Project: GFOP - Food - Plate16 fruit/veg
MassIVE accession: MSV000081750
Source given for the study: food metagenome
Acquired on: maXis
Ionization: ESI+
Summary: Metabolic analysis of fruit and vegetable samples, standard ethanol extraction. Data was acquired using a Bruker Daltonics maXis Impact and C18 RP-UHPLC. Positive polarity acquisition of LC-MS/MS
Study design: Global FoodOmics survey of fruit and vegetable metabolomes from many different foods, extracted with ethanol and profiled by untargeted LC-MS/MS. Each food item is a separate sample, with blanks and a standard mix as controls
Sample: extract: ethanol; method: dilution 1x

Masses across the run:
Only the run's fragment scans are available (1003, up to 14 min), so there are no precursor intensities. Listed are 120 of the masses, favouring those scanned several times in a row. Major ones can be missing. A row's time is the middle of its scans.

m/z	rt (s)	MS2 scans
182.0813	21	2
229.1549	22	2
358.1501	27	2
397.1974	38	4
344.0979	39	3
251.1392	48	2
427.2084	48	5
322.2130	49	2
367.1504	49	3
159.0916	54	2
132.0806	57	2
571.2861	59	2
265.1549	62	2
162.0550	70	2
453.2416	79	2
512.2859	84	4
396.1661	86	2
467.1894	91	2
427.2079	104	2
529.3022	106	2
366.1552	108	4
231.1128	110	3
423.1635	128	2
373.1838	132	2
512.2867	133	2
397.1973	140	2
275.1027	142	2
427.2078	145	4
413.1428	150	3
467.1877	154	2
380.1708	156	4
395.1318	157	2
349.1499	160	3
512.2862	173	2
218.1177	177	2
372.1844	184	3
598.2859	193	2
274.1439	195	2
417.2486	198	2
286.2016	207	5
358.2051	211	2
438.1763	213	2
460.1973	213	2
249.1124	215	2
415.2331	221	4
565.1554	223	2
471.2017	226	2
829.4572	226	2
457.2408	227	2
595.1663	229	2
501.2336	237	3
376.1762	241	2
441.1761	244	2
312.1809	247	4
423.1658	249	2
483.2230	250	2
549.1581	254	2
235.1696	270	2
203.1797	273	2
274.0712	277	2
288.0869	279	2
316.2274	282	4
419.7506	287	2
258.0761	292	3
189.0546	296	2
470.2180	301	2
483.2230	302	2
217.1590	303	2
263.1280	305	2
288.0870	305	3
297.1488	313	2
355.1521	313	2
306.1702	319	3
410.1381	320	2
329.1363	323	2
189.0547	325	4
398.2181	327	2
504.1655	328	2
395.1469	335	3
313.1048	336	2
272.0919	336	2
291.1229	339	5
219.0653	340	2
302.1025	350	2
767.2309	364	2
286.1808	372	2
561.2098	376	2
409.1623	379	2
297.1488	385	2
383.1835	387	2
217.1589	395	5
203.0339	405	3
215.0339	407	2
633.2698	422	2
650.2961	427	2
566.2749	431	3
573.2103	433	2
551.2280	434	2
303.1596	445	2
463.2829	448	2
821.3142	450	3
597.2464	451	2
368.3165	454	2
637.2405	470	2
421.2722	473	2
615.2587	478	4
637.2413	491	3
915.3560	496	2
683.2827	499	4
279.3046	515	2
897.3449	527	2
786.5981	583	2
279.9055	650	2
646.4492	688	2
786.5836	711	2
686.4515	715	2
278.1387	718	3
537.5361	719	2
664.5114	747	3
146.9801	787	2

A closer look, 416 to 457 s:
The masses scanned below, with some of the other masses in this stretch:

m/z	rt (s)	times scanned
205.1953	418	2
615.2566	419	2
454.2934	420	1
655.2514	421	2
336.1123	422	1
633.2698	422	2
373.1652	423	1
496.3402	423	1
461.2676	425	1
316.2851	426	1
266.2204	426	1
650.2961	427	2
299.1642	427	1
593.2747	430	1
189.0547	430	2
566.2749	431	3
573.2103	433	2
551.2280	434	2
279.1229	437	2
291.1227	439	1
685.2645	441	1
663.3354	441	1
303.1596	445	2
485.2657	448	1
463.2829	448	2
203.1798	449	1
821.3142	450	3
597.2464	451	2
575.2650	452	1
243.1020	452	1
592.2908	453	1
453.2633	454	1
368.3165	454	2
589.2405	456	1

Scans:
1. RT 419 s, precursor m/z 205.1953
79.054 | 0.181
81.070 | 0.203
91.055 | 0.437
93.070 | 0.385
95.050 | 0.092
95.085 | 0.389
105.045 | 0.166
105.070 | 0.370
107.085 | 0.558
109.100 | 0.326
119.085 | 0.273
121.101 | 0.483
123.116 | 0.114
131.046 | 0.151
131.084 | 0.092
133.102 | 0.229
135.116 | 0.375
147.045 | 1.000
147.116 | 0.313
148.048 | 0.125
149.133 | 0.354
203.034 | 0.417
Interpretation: Tentative composition C15H25+.
Annotated peaks: m/z 79.054 C6H7+ loss of C9H18; m/z 81.070 C6H9+ loss of C9H16; m/z 91.055 C7H7+ loss of C8H18; m/z 93.070 C7H9+ loss of C8H16; m/z 95.085 C7H11+ loss of C8H14; m/z 105.070 C8H9+ loss of C7H16; m/z 107.085 C8H11+ loss of C7H14; m/z 109.100 C8H13+ loss of C7H12; m/z 119.085 C9H11+ loss of C6H14; m/z 121.101 C9H13+ loss of C6H12; m/z 123.116 C9H15+ loss of C6H10; m/z 133.102 C10H13+ loss of C5H12; m/z 135.116 C10H15+ loss of C5H10; m/z 147.116 C11H15+ loss of C4H10; m/z 149.133 C11H17+ loss of C4H8

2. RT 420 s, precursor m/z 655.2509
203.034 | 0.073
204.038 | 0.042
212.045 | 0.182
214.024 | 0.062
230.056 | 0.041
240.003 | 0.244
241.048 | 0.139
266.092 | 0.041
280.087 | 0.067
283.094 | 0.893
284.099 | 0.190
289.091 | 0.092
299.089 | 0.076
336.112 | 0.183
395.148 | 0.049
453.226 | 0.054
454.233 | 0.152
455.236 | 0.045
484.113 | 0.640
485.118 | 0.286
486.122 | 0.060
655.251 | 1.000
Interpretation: C36H40NaO10+; most likely C36H40O10 as [M+Na]+. No structure assigned.
Structure candidates for C36H40O10 [M+Na]+, most likely first: COc1ccc2ccc(=O)oc2c1CC1OC2(C=Cc3c(cc4occc4c3OCC=C(C)CCC(O)C(C)(C)O)O2)OC1(C)C (in silico): 15%; not listed: 85%
Annotated peaks: m/z 203.034 C11H7O4+; m/z 212.045 C11H9NaO3+•; m/z 241.048 C12H10NaO4+; m/z 283.094 C15H16NaO4+; m/z 289.091 C12H17O8+; m/z 299.089 C15H16NaO5+; m/z 336.112 C22H17NaO2+•; m/z 395.148 C23H23O6+; m/z 484.113 C26H21NaO8+•; m/z 655.251 precursor

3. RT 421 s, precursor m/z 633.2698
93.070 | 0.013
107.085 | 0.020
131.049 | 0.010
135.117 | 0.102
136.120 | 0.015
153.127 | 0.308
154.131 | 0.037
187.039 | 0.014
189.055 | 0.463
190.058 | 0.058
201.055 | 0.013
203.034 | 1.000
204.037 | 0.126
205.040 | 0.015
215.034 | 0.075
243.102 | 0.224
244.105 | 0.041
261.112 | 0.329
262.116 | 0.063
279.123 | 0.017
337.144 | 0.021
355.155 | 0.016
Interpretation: Elutes with scan 2, and together they fit one molecule, C36H40O10, as [M+Na]+ there and [M+H]+ here. That would make the ion C36H41O10+.
Structure candidates for C36H40O10 [M+H]+, most likely first: COc1ccc2ccc(=O)oc2c1CC(O)C(C)(C)OC(CCC(C)=CCOc1c2ccoc2cc2oc(=O)ccc12)C(C)(C)O (in silico): 13%; not listed: 87%
Annotated peaks: m/z 135.117 C10H15+; m/z 153.127 C10H17O+; m/z 189.055 C11H9O3+; m/z 203.034 C11H7O4+; m/z 215.034 C12H7O4+; m/z 243.102 C15H15O3+; m/z 261.112 C15H17O4+

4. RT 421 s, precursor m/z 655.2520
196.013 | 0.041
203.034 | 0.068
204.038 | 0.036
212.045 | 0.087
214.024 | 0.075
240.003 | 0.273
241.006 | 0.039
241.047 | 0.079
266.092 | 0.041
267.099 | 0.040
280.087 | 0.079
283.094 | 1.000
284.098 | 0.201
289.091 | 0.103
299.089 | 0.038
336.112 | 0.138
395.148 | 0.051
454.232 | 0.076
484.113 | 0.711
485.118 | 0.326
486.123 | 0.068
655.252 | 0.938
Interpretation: C36H40NaO10+; most likely C36H40O10 as [M+Na]+. No structure assigned.
Structure candidates for C36H40O10 [M+Na]+, most likely first: COc1ccc2ccc(=O)oc2c1CC1OC2(C=Cc3c(cc4occc4c3OCC=C(C)CCC(O)C(C)(C)O)O2)OC1(C)C (in silico): 15%; not listed: 85%
Annotated peaks: m/z 203.034 C11H7O4+; m/z 241.047 C12H10NaO4+; m/z 283.094 C15H16NaO4+; m/z 289.091 C12H17O8+; m/z 336.112 C22H17NaO2+•; m/z 484.113 C26H21NaO8+•; m/z 655.252 precursor

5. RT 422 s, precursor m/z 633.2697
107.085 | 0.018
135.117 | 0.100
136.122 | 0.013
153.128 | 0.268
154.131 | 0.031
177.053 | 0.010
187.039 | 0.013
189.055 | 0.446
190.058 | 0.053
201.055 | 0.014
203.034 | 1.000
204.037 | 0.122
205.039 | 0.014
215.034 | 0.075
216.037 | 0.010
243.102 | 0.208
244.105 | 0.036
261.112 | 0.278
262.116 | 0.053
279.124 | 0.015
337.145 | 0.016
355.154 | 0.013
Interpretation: Appears at about the same time as scan 2, and together they fit one molecule, C36H40O10, as [M+Na]+ there and [M+H]+ here. So this ion is probably C36H41O10+.
Structure candidates for C36H40O10 [M+H]+, most likely first: COc1ccc2ccc(=O)oc2c1CC(O)C(C)(C)OC(CCC(C)=CCOc1c2ccoc2cc2oc(=O)ccc12)C(C)(C)O (in silico): 13%; not listed: 87%
Annotated peaks: m/z 135.117 C10H15+; m/z 153.128 C10H17O+; m/z 189.055 C11H9O3+; m/z 203.034 C11H7O4+; m/z 215.034 C12H7O4+; m/z 243.102 C15H15O3+; m/z 261.112 C15H17O4+

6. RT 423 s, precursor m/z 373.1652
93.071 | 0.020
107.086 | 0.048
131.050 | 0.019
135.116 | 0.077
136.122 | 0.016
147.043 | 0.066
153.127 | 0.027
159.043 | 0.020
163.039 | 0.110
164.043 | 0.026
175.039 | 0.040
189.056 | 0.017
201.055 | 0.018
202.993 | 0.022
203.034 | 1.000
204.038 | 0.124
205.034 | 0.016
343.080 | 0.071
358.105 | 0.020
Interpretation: [M+H]+ of C21H24O6, probably 6',7'-Dihydroxybergamottin, CC(=CCOc1c2ccoc2cc2oc(=O)ccc12)CCC(O)C(C)(C)O. Likely class: Coumarins and derivatives.
Structure candidates for C21H24O6 [M+H]+, most likely first: 6',7'-Dihydroxybergamottin, CC(=CCOc1c2ccoc2cc2oc(=O)ccc12)CCC(O)C(C)(C)O: 71%; CC(=CCOc1c2occc2cc2ccc(=O)oc12)CCC(O)C(C)(C)O: 3%; CC(=CCOc1cc(=O)oc2cc3occc3cc12)CCC(O)C(C)(C)O: 3%; not listed: 23%
Annotated peaks: m/z 135.116 C10H15+; m/z 147.043 C9H7O2+; m/z 163.039 C9H7O3+; m/z 175.039 C10H7O3+ loss of C11H18O3; m/z 203.034 C11H7O4+ loss of C10H18O2

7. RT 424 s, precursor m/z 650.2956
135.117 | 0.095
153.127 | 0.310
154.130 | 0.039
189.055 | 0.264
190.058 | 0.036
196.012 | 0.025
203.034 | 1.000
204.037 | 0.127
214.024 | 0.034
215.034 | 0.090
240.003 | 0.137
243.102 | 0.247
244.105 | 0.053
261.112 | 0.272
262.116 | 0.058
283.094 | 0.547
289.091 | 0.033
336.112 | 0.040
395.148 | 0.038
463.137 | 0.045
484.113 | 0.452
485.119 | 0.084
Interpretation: C36H44NO10+; most likely C36H40O10 as [M+NH4]+. No structure assigned.
Annotated peaks: m/z 135.117 C10H15+; m/z 153.127 C10H17O+; m/z 189.055 C11H9O3+; m/z 203.034 C11H7O4+; m/z 215.034 C12H7O4+; m/z 243.102 C15H15O3+; m/z 261.112 C15H17O4+; m/z 463.137 C26H23O8+ loss of C10H21NO2

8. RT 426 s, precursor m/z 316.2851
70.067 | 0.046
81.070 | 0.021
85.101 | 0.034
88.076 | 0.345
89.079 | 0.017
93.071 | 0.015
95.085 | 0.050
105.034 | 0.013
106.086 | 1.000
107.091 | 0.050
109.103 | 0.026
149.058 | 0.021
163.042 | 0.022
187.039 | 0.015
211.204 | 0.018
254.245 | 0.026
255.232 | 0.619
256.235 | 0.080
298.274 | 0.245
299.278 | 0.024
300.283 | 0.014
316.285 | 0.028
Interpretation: Likely N,N-bis(2-hydroxyethyl)tetradecanamide, CCCCCCCCCCCCCC(=O)N(CCO)CCO or a close isomer (C18H37NO3, [M+H]+). Likely class: Fatty Acyls.
Annotated peaks: m/z 88.076 C4H10NO+; m/z 95.085 C7H11+; m/z 106.086 C4H12NO2+; m/z 255.232 C16H31O2+ loss of C2H7NO; m/z 298.274 C18H36NO2+ loss of H2O; m/z 316.285 precursor

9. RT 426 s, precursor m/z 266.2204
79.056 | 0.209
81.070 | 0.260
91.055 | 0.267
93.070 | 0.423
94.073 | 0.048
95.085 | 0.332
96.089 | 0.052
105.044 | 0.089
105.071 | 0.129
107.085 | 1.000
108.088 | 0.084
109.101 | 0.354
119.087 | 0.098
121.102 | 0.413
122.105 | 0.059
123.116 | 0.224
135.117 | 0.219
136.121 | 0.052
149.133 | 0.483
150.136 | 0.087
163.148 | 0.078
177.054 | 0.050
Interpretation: No annotation.

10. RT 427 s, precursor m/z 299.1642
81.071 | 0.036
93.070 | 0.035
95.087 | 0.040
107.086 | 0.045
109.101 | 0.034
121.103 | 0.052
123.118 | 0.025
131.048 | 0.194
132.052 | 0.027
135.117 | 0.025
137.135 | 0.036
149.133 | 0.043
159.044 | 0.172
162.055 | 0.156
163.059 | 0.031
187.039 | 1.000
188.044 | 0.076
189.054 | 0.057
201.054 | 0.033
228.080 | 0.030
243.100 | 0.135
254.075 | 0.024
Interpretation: C19H23O3+; most likely C19H22O3 as [M+H]+. No structure assigned.
Structure candidates for C19H22O3 [M+H]+, most likely first: 7-hydroxy-6,8-bis(3-methylbut-2-enyl)chromen-2-one, CC(C)=CCc1cc2ccc(=O)oc2c(CC=C(C)C)c1O: 14%; not listed: 86%
Annotated peaks: m/z 107.086 C8H11+ loss of C11H12O3; m/z 131.048 C9H7O+ loss of C10H16O2; m/z 149.133 C11H17+ loss of C8H6O3; m/z 159.044 C10H7O2+ loss of C9H16O; m/z 187.039 C11H7O3+ loss of C8H16; m/z 189.054 C11H9O3+ loss of C8H14

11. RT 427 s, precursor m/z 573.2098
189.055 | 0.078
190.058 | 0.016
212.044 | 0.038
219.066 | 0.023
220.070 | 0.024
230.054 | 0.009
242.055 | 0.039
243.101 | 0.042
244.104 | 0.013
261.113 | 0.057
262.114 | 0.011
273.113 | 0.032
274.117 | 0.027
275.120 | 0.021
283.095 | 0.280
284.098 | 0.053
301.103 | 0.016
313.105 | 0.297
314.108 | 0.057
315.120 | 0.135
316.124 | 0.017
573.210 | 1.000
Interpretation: Tentative composition C31H34NaO9+. This ion alone may not settle the call.
Annotated peaks: m/z 189.055 C11H9O3+; m/z 212.044 C11H9NaO3+•; m/z 219.066 C12H11O4+; m/z 242.055 C12H11NaO4+•; m/z 243.101 C15H15O3+; m/z 261.113 C15H17O4+; m/z 283.095 C15H16NaO4+; m/z 313.105 C16H18NaO5+; m/z 315.120 C16H20NaO5+; m/z 573.210 precursor

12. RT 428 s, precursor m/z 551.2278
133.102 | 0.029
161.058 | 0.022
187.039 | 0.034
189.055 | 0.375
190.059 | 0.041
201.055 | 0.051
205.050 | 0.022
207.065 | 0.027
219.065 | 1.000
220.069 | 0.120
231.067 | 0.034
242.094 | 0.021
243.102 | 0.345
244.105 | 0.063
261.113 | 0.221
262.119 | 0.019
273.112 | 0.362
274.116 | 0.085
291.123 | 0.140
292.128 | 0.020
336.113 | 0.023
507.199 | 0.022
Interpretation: Tentative composition C31H35O9+.
Annotated peaks: m/z 189.055 C11H9O3+; m/z 201.055 C12H9O3+; m/z 219.065 C12H11O4+; m/z 243.102 C15H15O3+; m/z 273.112 C16H17O4+; m/z 291.123 C16H19O5+

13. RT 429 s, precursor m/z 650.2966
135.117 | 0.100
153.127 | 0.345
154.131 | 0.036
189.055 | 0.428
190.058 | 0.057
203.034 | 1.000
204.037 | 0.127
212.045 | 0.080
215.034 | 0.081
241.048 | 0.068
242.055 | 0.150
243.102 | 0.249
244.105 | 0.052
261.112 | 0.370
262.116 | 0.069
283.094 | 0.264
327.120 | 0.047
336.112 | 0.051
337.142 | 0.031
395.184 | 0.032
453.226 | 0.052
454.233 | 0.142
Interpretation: C36H44NO10+; most likely C36H40O10 as [M+NH4]+. No structure assigned. A better scan would help confirm this.
Annotated peaks: m/z 135.117 C10H15+; m/z 153.127 C10H17O+; m/z 189.055 C11H9O3+; m/z 203.034 C11H7O4+; m/z 215.034 C12H7O4+; m/z 243.102 C15H15O3+; m/z 261.112 C15H17O4+; m/z 453.226 C27H33O6+ loss of C9H11NO4

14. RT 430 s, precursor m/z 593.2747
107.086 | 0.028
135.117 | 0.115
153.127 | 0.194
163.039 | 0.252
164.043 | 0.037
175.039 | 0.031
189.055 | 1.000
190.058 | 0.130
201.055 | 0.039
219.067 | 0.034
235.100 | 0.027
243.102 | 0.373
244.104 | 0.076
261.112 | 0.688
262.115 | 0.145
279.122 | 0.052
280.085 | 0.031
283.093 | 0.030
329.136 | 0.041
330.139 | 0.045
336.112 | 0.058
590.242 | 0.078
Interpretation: Tentative composition C34H41O9+.
Annotated peaks: m/z 135.117 C10H15+; m/z 153.127 C10H17O+; m/z 163.039 C9H7O3+; m/z 189.055 C11H9O3+; m/z 243.102 C15H15O3+; m/z 261.112 C15H17O4+; m/z 279.122 C15H19O5+

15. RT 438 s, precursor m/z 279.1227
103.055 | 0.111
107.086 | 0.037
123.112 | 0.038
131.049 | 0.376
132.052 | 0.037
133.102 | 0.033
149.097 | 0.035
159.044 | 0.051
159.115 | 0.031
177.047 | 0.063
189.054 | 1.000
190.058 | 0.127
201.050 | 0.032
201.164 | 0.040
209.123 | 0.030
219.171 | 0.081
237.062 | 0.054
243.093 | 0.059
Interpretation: [M+H]+ of C15H18O5; best candidate, uncertain: Meranzin, COc1ccc2ccc(=O)oc2c1CC(O)C(C)(C)O. The call may need more than this one scan.
Structure candidates for C15H18O5 [M+H]+, most likely first: Meranzin, COc1ccc2ccc(=O)oc2c1CC(O)C(C)(C)O: 50%; not listed: 50%
Annotated peaks: m/z 103.055 C8H7+ loss of C7H12O5; m/z 131.049 C9H7O+ loss of C6H12O4; m/z 159.044 C10H7O2+ loss of C5H12O3; m/z 189.054 C11H9O3+ loss of C4H10O2

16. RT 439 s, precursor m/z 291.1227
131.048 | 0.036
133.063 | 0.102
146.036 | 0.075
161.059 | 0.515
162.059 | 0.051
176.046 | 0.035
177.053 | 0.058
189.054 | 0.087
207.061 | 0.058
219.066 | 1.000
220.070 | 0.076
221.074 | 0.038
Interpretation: C16H19O5+; most likely C16H18O5 as [M+H]+. No structure assigned. Likely class: Coumarins and derivatives.
Structure candidates, most likely first: Isosibiricin, COc1cc(OC)c2ccc(=O)oc2c1CC(=O)C(C)C as [M+H]+: 10%; Sibiricin, COc1cc(OC)c2ccc(=O)oc2c1CC1OC1(C)C as [M+H]+: 4%; Isomexoticin, COc1cc(OC)c2ccc(=O)oc2c1CC(O)C(C)(C)O as [M+H-H2O]+: 3%; not listed: 83%
Annotated peaks: m/z 161.059 C10H9O2+ loss of C6H10O3; m/z 189.054 C11H9O3+ loss of C5H10O2; m/z 219.066 C12H11O4+ loss of C4H8O

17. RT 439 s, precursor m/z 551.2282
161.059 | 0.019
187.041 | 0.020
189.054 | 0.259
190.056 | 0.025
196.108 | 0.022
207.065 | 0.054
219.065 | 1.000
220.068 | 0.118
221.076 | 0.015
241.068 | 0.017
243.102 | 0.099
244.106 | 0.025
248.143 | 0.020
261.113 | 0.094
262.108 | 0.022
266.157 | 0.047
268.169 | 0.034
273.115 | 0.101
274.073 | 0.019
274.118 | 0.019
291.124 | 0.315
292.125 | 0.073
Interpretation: Tentative composition C31H35O9+.
Annotated peaks: m/z 189.054 C11H9O3+; m/z 207.065 C11H11O4+; m/z 219.065 C12H11O4+; m/z 243.102 C15H15O3+; m/z 261.113 C15H17O4+

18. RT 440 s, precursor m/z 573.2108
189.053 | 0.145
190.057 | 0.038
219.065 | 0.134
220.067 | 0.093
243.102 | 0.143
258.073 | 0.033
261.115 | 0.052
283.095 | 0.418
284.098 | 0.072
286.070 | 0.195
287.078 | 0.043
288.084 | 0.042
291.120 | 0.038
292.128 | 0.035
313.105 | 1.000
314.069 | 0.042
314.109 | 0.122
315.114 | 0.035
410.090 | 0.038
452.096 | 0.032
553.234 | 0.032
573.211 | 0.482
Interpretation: Tentative composition C31H34NaO9+. This ion alone may not settle the call.
Annotated peaks: m/z 219.065 C12H11O4+; m/z 243.102 C15H15O3+; m/z 283.095 C15H16NaO4+; m/z 313.105 C16H18NaO5+; m/z 573.211 precursor

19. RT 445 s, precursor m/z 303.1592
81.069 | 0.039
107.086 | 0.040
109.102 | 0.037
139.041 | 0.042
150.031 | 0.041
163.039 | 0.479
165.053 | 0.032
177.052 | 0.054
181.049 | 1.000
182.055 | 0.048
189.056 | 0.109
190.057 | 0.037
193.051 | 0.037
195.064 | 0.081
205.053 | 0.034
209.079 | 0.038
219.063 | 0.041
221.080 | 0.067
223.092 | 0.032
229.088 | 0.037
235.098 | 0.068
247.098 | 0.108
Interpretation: Formula candidates: C18H23O4+, score 0.80. Top candidate: [M+H]+ of C18H22O4. Under C18H23O4+: fragments: 221.080 C12H13O4+, 195.064 C10H11O4+, 181.049 C9H9O4+, 163.039 C9H7O3+, 107.086 C8H11+.

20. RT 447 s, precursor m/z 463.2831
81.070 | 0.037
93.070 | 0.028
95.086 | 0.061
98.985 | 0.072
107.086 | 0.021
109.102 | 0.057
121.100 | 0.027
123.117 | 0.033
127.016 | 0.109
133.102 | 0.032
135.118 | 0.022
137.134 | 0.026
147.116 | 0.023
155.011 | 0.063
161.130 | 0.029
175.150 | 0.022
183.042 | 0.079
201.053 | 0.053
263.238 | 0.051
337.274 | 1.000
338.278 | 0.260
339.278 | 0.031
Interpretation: Tentatively CCCCCC=CCC=CCCCCCCCC(=O)OCC(O)COP(=O)(O)OCC or a related isomer (C23H43O7P, [M+H]+). Likely class: Glycerophospholipids.
Structure candidates for C23H43O7P [M+H]+, most likely first: CCCCCC=CCC=CCCCCCCCC(=O)OCC(O)COP(=O)(O)OCC: 41%; CCCCCC=CCC=CCCCCCCCC(=O)OC(CO)COP(=O)(O)OCC (in silico): 5%; not listed: 54%
Annotated peaks: m/z 95.086 C7H11+; m/z 98.985 H4O4P+; m/z 109.102 C8H13+; m/z 127.016 C2H8O4P+; m/z 155.011 C3H8O5P+; m/z 183.042 C5H12O5P+; m/z 337.274 C21H37O3+ loss of C2H7O4P

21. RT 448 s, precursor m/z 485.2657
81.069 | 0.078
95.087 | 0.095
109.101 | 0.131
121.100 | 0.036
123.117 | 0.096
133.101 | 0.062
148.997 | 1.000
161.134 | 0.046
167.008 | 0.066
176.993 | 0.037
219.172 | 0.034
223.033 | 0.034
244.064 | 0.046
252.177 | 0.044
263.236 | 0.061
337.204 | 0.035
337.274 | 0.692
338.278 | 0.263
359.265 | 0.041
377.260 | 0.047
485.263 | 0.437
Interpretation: Elutes with scan 20, and together they fit one molecule, C23H43O7P, as [M+H]+ there and [M+Na]+ here. Tentatively CCCCCC=CCC=CCCCCCCCC(=O)OCC(O)COP(=O)(O)OCC or a related isomer (C23H43O7P, [M+Na]+). Likely class: Glycerophospholipids.
Structure candidates for C23H43O7P [M+Na]+, most likely first: CCCCCC=CCC=CCCCCCCCC(=O)OCC(O)COP(=O)(O)OCC: 35%; CCCCCC=CCC=CCCCCCCCC(=O)OCC(O)COP(=O)(OC)OC (in silico): 7%; not listed: 58%
Annotated peaks: m/z 81.069 C6H9+; m/z 109.101 C8H13+; m/z 123.117 C9H15+; m/z 133.101 C10H13+; m/z 148.997 C2H7NaO4P+; m/z 167.008 C2H9NaO5P+; m/z 263.236 C18H31O+; m/z 337.274 C21H37O3+ loss of C2H6NaO4P; m/z 485.263 precursor

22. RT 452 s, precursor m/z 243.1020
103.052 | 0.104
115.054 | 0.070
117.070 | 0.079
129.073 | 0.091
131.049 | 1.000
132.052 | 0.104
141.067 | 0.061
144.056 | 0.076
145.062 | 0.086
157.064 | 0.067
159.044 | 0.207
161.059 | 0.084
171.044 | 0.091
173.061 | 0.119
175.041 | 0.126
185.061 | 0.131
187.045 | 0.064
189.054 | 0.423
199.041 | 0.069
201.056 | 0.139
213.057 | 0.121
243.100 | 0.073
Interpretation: Tentative composition C15H15O3+. The call may need more than this one scan.
Annotated peaks: m/z 115.054 C9H7+ loss of C6H8O3; m/z 117.070 C9H9+ loss of C6H6O3; m/z 131.049 C9H7O+ loss of C6H8O2; m/z 157.064 C11H9O+ loss of C4H6O2; m/z 159.044 C10H7O2+ loss of C5H8O; m/z 161.059 C10H9O2+ loss of C5H6O; m/z 171.044 C11H7O2+ loss of C4H8O; m/z 185.061 C12H9O2+ loss of C3H6O; m/z 189.054 C11H9O3+ loss of C4H6; m/z 243.100 precursor

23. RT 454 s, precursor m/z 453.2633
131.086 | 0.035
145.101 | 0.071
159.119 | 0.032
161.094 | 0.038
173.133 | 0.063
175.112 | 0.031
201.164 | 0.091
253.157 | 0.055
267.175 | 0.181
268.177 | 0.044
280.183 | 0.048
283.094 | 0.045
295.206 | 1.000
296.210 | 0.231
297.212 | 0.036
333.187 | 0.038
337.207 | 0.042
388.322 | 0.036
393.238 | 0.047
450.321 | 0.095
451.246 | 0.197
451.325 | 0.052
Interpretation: Tentative composition C28H37O5+. A better scan would help confirm this.
Annotated peaks: m/z 145.101 C11H13+; m/z 173.133 C13H17+; m/z 201.164 C15H21+; m/z 267.175 C19H23O+ loss of C9H14O4; m/z 295.206 C21H27O+ loss of C7H10O4

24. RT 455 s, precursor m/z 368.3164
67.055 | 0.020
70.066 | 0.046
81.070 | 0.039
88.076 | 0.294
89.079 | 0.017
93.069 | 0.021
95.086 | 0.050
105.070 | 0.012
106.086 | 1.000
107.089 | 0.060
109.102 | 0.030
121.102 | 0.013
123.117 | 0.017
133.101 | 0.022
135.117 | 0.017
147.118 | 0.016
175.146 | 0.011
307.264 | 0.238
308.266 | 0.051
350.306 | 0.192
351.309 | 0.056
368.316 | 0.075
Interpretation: Tentatively the lipid FA 18:2 amide of diethanolamine (C22H41NO3, [M+H]+).
Annotated peaks: m/z 70.066 C4H8N+; m/z 88.076 C4H10NO+; m/z 95.086 C7H11+; m/z 106.086 C4H12NO2+; m/z 307.264 C20H35O2+ loss of C2H7NO; m/z 350.306 C22H40NO2+ loss of H2O; m/z 368.316 precursor

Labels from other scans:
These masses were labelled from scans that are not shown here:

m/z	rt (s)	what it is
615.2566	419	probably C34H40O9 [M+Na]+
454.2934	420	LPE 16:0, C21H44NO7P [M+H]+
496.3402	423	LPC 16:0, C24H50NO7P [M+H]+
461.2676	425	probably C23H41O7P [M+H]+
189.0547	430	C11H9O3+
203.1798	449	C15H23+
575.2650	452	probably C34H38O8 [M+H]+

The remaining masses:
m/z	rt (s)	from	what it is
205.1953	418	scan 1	tentatively C15H25+
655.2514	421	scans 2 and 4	probably C36H40O10 [M+Na]+
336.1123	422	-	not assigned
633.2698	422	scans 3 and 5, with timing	probably [M+H]+ of the molecule that gives 655.2514 (C36H40O10)
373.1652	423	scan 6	likely 6',7'-Dihydroxybergamottin, C21H24O6 [M+H]+
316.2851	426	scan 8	likely N,N-bis(2-hydroxyethyl)tetradecanamide or an isomer, C18H37NO3 [M+H]+, usually a lab contaminant
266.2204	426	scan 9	not assigned
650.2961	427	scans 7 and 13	probably C36H40O10 [M+NH4]+
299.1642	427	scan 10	probably C19H22O3 [M+H]+
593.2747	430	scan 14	tentatively C34H41O9+
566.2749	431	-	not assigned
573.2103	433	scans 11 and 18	tentatively C31H34NaO9+
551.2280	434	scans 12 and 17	tentatively C31H35O9+
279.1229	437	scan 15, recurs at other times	tentatively Meranzin, C15H18O5 [M+H]+ (perhaps background, or a peak's tail)
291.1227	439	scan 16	probably C16H18O5 [M+H]+
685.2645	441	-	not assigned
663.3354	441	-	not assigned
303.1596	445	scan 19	not assigned
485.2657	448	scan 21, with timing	probably [M+Na]+ of the molecule that gives 463.2829 (tentatively CCCCCC=CCC=CCCCCCCCC(=O)OCC(O)COP(=O)(O)OCC or an isomer)
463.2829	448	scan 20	tentatively CCCCCC=CCC=CCCCCCCCC(=O)OCC(O)COP(=O)(O)OCC or an isomer, C23H43O7P [M+H]+
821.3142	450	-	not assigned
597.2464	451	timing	probably [M+Na]+ of the molecule that gives 575.2650 (C34H38O8)
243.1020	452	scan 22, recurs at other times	tentatively C15H15O3+ (perhaps background, or a peak's tail)
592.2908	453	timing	probably [M+NH4]+ of the molecule that gives 575.2650 (C34H38O8)
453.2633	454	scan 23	tentatively C28H37O5+
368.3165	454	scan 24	tentatively FA 18:2 amide of diethanolamine, C22H41NO3 [M+H]+, usually a lab contaminant
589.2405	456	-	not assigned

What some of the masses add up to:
- At 421 s, 2 masses probably come from one molecule, C36H40O10: 655.2514 [M+Na]+ and 633.2698 [M+H]+.
- At 448 s, 2 masses probably come from one molecule, tentatively CCCCCC=CCC=CCCCCCCCC(=O)OCC(O)COP(=O)(O)OCC or an isomer (C23H43O7P): 463.2829 [M+H]+ and 485.2657 [M+Na]+.
- At 452 s, 3 masses probably come from one molecule, C34H38O8: 575.2650 [M+H]+, 597.2464 [M+Na]+ and 592.2908 [M+NH4]+.